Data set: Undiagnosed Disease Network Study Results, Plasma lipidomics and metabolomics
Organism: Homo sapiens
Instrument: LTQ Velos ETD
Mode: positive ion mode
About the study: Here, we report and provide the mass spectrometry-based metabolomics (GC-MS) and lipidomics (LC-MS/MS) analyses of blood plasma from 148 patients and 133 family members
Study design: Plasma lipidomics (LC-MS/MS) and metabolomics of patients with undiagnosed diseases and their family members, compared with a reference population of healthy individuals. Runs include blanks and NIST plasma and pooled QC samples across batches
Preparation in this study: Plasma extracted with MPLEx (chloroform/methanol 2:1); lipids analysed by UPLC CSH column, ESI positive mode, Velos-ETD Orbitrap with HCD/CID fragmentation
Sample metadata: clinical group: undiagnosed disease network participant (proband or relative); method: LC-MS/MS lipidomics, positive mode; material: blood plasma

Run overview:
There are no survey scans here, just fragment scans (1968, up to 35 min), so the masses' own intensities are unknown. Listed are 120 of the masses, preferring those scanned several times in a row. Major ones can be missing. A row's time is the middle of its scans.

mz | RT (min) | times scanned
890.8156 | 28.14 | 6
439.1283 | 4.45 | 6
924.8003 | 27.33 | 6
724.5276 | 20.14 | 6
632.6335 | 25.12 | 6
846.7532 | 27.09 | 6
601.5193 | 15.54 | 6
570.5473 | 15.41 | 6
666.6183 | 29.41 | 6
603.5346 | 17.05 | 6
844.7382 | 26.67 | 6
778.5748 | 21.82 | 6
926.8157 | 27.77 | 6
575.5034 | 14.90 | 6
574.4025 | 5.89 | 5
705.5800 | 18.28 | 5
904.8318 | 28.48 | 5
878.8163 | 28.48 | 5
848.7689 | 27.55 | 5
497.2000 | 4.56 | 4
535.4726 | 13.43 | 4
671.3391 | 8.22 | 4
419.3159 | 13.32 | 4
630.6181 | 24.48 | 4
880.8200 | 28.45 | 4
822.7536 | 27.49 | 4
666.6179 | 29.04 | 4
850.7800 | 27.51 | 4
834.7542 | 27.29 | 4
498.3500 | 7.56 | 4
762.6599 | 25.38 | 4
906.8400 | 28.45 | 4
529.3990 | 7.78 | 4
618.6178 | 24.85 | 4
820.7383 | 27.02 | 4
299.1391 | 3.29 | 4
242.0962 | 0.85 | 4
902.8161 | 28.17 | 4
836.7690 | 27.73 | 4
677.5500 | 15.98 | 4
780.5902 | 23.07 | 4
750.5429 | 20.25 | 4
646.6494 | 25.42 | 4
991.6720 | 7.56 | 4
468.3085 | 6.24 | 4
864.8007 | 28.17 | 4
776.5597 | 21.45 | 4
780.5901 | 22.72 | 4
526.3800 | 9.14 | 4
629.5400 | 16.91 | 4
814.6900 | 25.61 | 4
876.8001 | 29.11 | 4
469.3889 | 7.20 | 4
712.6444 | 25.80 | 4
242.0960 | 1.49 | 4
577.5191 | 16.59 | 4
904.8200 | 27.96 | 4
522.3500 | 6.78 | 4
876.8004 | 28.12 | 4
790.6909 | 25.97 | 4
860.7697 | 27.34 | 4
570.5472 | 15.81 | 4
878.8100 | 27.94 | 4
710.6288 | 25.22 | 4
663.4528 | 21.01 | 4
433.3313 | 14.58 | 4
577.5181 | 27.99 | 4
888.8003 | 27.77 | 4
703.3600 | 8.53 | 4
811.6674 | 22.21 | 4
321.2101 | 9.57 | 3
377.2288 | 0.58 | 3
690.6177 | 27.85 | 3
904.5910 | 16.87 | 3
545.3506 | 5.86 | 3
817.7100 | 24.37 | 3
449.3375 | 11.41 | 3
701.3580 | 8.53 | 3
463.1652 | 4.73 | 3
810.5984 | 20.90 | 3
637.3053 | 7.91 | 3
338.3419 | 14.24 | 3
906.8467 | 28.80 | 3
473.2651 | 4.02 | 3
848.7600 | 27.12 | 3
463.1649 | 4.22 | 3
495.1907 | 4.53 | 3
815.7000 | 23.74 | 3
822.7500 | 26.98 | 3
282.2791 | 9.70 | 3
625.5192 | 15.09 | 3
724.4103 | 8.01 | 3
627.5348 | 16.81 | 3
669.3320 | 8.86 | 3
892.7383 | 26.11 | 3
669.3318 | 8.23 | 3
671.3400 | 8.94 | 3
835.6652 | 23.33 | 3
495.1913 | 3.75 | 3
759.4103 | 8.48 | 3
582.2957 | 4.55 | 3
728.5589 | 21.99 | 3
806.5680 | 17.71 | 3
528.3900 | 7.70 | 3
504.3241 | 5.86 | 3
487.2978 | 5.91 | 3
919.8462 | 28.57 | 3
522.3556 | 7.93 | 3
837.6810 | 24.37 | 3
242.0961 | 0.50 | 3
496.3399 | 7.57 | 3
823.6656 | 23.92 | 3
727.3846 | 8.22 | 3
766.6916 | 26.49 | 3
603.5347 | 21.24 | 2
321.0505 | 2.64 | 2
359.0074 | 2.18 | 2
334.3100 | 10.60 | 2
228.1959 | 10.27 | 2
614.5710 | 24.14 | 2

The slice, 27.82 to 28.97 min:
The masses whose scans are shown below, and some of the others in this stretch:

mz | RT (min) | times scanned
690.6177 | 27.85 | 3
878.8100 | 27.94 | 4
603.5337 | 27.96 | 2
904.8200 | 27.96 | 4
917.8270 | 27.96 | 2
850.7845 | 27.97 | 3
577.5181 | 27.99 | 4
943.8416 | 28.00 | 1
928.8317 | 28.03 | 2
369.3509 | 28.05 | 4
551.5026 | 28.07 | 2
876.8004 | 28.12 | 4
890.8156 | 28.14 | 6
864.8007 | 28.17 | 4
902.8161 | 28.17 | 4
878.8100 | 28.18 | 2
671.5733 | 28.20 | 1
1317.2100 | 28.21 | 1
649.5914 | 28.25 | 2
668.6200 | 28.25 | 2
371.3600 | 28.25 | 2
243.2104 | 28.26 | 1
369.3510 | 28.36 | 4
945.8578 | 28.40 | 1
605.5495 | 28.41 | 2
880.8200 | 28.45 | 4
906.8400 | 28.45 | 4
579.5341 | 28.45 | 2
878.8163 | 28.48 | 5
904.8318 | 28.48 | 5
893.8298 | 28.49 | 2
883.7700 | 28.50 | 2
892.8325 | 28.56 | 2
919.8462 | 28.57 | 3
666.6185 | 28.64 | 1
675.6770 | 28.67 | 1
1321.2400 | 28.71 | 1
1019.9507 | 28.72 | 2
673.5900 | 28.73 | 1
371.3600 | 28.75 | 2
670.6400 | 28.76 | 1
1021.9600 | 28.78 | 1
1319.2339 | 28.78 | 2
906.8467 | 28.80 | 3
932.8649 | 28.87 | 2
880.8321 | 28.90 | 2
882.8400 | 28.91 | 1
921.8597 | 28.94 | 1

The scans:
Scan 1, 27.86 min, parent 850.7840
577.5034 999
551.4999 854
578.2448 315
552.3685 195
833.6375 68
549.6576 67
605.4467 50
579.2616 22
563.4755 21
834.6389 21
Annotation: Tentative composition C53H104NO6+.

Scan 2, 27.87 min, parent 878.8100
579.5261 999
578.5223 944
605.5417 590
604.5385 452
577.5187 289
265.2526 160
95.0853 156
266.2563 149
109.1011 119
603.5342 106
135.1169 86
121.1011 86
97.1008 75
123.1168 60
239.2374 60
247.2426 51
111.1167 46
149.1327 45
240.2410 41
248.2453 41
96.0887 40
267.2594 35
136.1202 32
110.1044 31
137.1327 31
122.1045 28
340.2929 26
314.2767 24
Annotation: Tentative composition C55H106NO6+. The selected precursor is its M+2 isotope peak.

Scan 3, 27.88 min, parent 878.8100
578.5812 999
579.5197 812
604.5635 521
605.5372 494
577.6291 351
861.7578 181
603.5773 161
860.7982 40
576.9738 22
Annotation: Tentative composition C55H106NO6+. The selected precursor is its M+2 isotope peak.

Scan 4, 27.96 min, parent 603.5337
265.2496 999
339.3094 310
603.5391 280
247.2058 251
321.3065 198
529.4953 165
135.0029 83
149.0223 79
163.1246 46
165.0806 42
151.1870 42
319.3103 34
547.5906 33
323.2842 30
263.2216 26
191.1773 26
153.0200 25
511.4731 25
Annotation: Ion formula C39H71O4+; adduct and structure open. A better scan would help confirm this. Some main peaks are unassigned, so the spectrum may be mixed.

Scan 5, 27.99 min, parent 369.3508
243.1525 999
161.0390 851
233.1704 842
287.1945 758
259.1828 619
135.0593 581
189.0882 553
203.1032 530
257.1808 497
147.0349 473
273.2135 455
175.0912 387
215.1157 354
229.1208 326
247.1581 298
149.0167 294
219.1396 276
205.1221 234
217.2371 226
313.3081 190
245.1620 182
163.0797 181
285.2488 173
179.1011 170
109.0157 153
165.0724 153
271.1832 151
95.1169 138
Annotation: Ion formula C27H45+; adduct and structure open. A better scan would help confirm this. Some main peaks are unassigned, so the spectrum may be mixed.

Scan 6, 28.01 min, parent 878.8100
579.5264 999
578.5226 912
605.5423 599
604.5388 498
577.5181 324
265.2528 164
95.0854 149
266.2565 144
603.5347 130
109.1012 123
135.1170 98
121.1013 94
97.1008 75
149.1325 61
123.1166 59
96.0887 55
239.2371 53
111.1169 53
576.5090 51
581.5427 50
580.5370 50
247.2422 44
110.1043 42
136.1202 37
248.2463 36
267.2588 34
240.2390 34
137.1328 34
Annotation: Tentative composition C55H106NO6+. The selected precursor is its M+2 isotope peak.

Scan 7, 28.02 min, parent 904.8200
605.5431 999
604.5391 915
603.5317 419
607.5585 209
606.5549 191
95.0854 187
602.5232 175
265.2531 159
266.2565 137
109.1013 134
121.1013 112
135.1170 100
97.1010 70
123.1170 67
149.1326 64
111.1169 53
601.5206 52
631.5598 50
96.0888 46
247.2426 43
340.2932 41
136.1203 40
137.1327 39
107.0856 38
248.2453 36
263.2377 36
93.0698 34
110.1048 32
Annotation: Tentative composition C57H108NO6+. The selected precursor is its M+2 isotope peak.

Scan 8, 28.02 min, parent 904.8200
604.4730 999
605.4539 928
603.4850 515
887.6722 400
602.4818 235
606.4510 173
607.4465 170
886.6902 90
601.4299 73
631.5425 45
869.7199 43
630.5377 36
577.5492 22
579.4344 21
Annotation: Tentative composition C57H108NO6+. The selected precursor is its M+2 isotope peak.

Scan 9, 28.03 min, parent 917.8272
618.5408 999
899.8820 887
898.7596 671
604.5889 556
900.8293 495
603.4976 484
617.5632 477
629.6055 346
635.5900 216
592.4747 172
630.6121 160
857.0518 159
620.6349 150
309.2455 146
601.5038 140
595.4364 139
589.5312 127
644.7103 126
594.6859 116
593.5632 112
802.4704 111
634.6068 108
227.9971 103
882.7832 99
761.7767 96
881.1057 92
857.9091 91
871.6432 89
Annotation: Tentative composition C57H109N2O6+. A better scan would help confirm this.

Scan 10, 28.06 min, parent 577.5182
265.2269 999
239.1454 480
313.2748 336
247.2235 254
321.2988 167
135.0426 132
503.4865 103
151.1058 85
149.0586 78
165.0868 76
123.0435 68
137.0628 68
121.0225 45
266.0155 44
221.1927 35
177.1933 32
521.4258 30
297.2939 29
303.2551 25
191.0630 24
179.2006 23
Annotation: Ion formula C37H69O4+; adduct and structure open. A better scan would help confirm this.

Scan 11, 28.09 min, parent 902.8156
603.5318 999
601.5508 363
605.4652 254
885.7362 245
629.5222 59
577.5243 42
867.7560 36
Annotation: Tentative composition C57H108NO6+. A better scan would help confirm this.

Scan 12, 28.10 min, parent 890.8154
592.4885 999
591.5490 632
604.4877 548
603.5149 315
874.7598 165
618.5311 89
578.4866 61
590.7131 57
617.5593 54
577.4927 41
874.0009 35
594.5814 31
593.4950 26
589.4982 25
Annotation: Tentative composition C56H108NO6+.

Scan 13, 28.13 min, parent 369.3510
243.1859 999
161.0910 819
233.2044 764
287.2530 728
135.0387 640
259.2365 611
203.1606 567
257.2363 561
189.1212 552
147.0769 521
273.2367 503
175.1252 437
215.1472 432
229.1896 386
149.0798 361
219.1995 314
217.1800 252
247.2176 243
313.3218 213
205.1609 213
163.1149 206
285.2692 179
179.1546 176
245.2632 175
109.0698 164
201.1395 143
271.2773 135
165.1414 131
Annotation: Ion formula C27H45+; adduct and structure open. A better scan would help confirm this. Some main peaks are unassigned, so the spectrum may be mixed.

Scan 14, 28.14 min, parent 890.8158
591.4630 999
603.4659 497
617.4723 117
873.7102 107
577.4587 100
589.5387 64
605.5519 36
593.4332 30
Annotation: Ion formula C56H108NO6+; adduct and structure open. A better scan would help confirm this. Some main peaks are unassigned, so the spectrum may be mixed.

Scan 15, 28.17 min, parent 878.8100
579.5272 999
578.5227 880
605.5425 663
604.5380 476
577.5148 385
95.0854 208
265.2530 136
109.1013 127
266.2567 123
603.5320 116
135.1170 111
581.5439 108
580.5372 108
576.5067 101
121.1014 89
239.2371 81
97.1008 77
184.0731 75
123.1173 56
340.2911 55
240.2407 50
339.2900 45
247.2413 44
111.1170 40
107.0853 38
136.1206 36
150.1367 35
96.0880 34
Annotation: Tentative composition C55H106NO6+. The selected precursor is its M+2 isotope peak.

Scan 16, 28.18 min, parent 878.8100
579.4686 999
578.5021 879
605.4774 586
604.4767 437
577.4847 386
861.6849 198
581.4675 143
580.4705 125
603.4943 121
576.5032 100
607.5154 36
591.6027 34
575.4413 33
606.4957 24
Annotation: Tentative composition C55H106NO6+. The selected precursor is its M+2 isotope peak.

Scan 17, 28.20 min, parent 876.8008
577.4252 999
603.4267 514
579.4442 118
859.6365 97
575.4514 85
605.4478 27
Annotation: Tentative composition C55H106NO6+. A better scan would help confirm this. Some main peaks are unassigned, so the spectrum may be mixed.

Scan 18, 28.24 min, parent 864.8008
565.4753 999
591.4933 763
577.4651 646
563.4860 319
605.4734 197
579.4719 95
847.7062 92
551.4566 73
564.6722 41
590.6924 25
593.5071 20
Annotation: Ion formula C54H106NO6+; adduct and structure open. A better scan would help confirm this. Some main peaks are unassigned, so the spectrum may be mixed.

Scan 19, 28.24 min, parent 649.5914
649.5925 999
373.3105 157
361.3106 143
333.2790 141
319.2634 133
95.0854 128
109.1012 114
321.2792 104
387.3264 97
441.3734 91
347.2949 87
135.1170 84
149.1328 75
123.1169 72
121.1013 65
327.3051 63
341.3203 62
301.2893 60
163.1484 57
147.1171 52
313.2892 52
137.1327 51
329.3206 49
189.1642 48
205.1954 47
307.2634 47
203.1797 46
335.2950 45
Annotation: Tentatively the lipid CE 18:2 (C45H76O2, [M+H]+).

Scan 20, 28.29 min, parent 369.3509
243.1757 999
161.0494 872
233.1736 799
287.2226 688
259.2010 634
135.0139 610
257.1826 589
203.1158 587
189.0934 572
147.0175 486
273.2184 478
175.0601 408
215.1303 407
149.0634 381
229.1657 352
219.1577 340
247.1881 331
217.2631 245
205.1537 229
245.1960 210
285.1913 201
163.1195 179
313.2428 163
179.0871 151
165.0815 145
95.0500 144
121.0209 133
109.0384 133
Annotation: Ion formula C27H45+; adduct and structure open. A better scan would help confirm this. Some main peaks are unassigned, so the spectrum may be mixed.

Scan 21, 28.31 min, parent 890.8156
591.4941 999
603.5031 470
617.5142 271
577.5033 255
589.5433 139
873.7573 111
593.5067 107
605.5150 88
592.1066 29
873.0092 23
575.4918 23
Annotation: Tentative composition C56H108NO6+.

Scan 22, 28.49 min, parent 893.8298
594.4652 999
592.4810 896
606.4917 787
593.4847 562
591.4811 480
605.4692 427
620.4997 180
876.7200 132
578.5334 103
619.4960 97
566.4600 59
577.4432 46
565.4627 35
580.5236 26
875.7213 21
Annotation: Tentative composition C55H109N2O6+. This ion alone may not settle the call. Some main peaks are unassigned, so the spectrum may be mixed.

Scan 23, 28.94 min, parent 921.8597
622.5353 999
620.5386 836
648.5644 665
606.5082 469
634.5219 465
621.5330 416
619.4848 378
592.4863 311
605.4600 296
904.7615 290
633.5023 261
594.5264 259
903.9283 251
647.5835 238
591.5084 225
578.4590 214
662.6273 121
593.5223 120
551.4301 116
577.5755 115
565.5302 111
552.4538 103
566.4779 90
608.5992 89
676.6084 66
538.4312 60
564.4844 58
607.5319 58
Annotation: Tentative composition C57H113N2O6+. This ion alone may not settle the call.

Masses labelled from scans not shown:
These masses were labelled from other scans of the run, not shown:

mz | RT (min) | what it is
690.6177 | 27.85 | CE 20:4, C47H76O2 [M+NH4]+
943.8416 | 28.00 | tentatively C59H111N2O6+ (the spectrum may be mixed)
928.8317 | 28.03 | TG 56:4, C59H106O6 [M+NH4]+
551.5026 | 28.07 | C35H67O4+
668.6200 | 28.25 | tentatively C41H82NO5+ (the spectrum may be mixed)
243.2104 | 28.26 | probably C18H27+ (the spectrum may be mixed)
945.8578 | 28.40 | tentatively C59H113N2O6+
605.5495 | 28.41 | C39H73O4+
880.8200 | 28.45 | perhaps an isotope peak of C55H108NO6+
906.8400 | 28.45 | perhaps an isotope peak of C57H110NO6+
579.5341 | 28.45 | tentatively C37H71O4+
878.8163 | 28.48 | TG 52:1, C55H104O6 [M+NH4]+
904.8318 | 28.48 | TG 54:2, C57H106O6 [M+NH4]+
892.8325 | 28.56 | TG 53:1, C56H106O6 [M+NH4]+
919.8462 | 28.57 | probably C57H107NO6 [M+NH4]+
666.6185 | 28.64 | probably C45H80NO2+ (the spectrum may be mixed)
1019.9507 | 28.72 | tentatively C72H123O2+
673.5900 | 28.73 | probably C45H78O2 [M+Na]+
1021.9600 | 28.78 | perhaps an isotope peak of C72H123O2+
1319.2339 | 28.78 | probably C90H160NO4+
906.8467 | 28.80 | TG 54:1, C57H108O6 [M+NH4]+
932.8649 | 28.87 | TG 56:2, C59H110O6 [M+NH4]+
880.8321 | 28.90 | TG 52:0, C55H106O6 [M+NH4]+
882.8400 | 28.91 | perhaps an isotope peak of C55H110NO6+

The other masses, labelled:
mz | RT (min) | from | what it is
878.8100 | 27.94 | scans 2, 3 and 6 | perhaps an isotope peak of C55H106NO6+
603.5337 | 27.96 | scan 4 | probably C39H71O4+ (the spectrum may be mixed)
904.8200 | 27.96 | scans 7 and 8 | perhaps an isotope peak of C57H108NO6+
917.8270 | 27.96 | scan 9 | tentatively C57H109N2O6+
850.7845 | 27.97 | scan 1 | tentatively C53H104NO6+
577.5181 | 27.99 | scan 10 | probably C37H69O4+
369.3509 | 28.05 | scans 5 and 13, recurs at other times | probably C27H45+ (the spectrum may be mixed) (perhaps background, or a peak's tail)
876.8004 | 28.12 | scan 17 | tentatively C55H106NO6+ (the spectrum may be mixed)
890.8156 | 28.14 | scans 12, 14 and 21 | tentatively C56H108NO6+
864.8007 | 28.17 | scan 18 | probably C54H106NO6+ (the spectrum may be mixed)
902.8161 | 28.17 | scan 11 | tentatively C57H108NO6+
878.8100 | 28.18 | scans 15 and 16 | perhaps an isotope peak of C55H106NO6+
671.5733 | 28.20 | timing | probably [M+Na]+ of the molecule that gives 649.5914 (tentatively CE 18:2)
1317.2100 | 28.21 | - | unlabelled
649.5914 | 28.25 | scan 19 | tentatively CE 18:2, C45H76O2 [M+H]+
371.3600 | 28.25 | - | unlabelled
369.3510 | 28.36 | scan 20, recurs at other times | probably C27H45+ (the spectrum may be mixed) (perhaps background, or a peak's tail)
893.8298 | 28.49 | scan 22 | tentatively C55H109N2O6+ (the spectrum may be mixed)
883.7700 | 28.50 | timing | probably [M+Na]+ of the molecule that gives 878.8163 (TG 52:1)
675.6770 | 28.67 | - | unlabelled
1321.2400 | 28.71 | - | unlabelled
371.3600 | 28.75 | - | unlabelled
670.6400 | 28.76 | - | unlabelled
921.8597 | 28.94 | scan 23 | tentatively C57H113N2O6+

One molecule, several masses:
- At 28.25 min, 2 masses probably come from one molecule, tentatively CE 18:2 (C45H76O2): 649.5914 [M+H]+ and 671.5733 [M+Na]+.
- At 28.48 min, 2 masses probably come from one molecule, TG 52:1 (C55H104O6): 878.8163 [M+NH4]+ and 883.7700 [M+Na]+.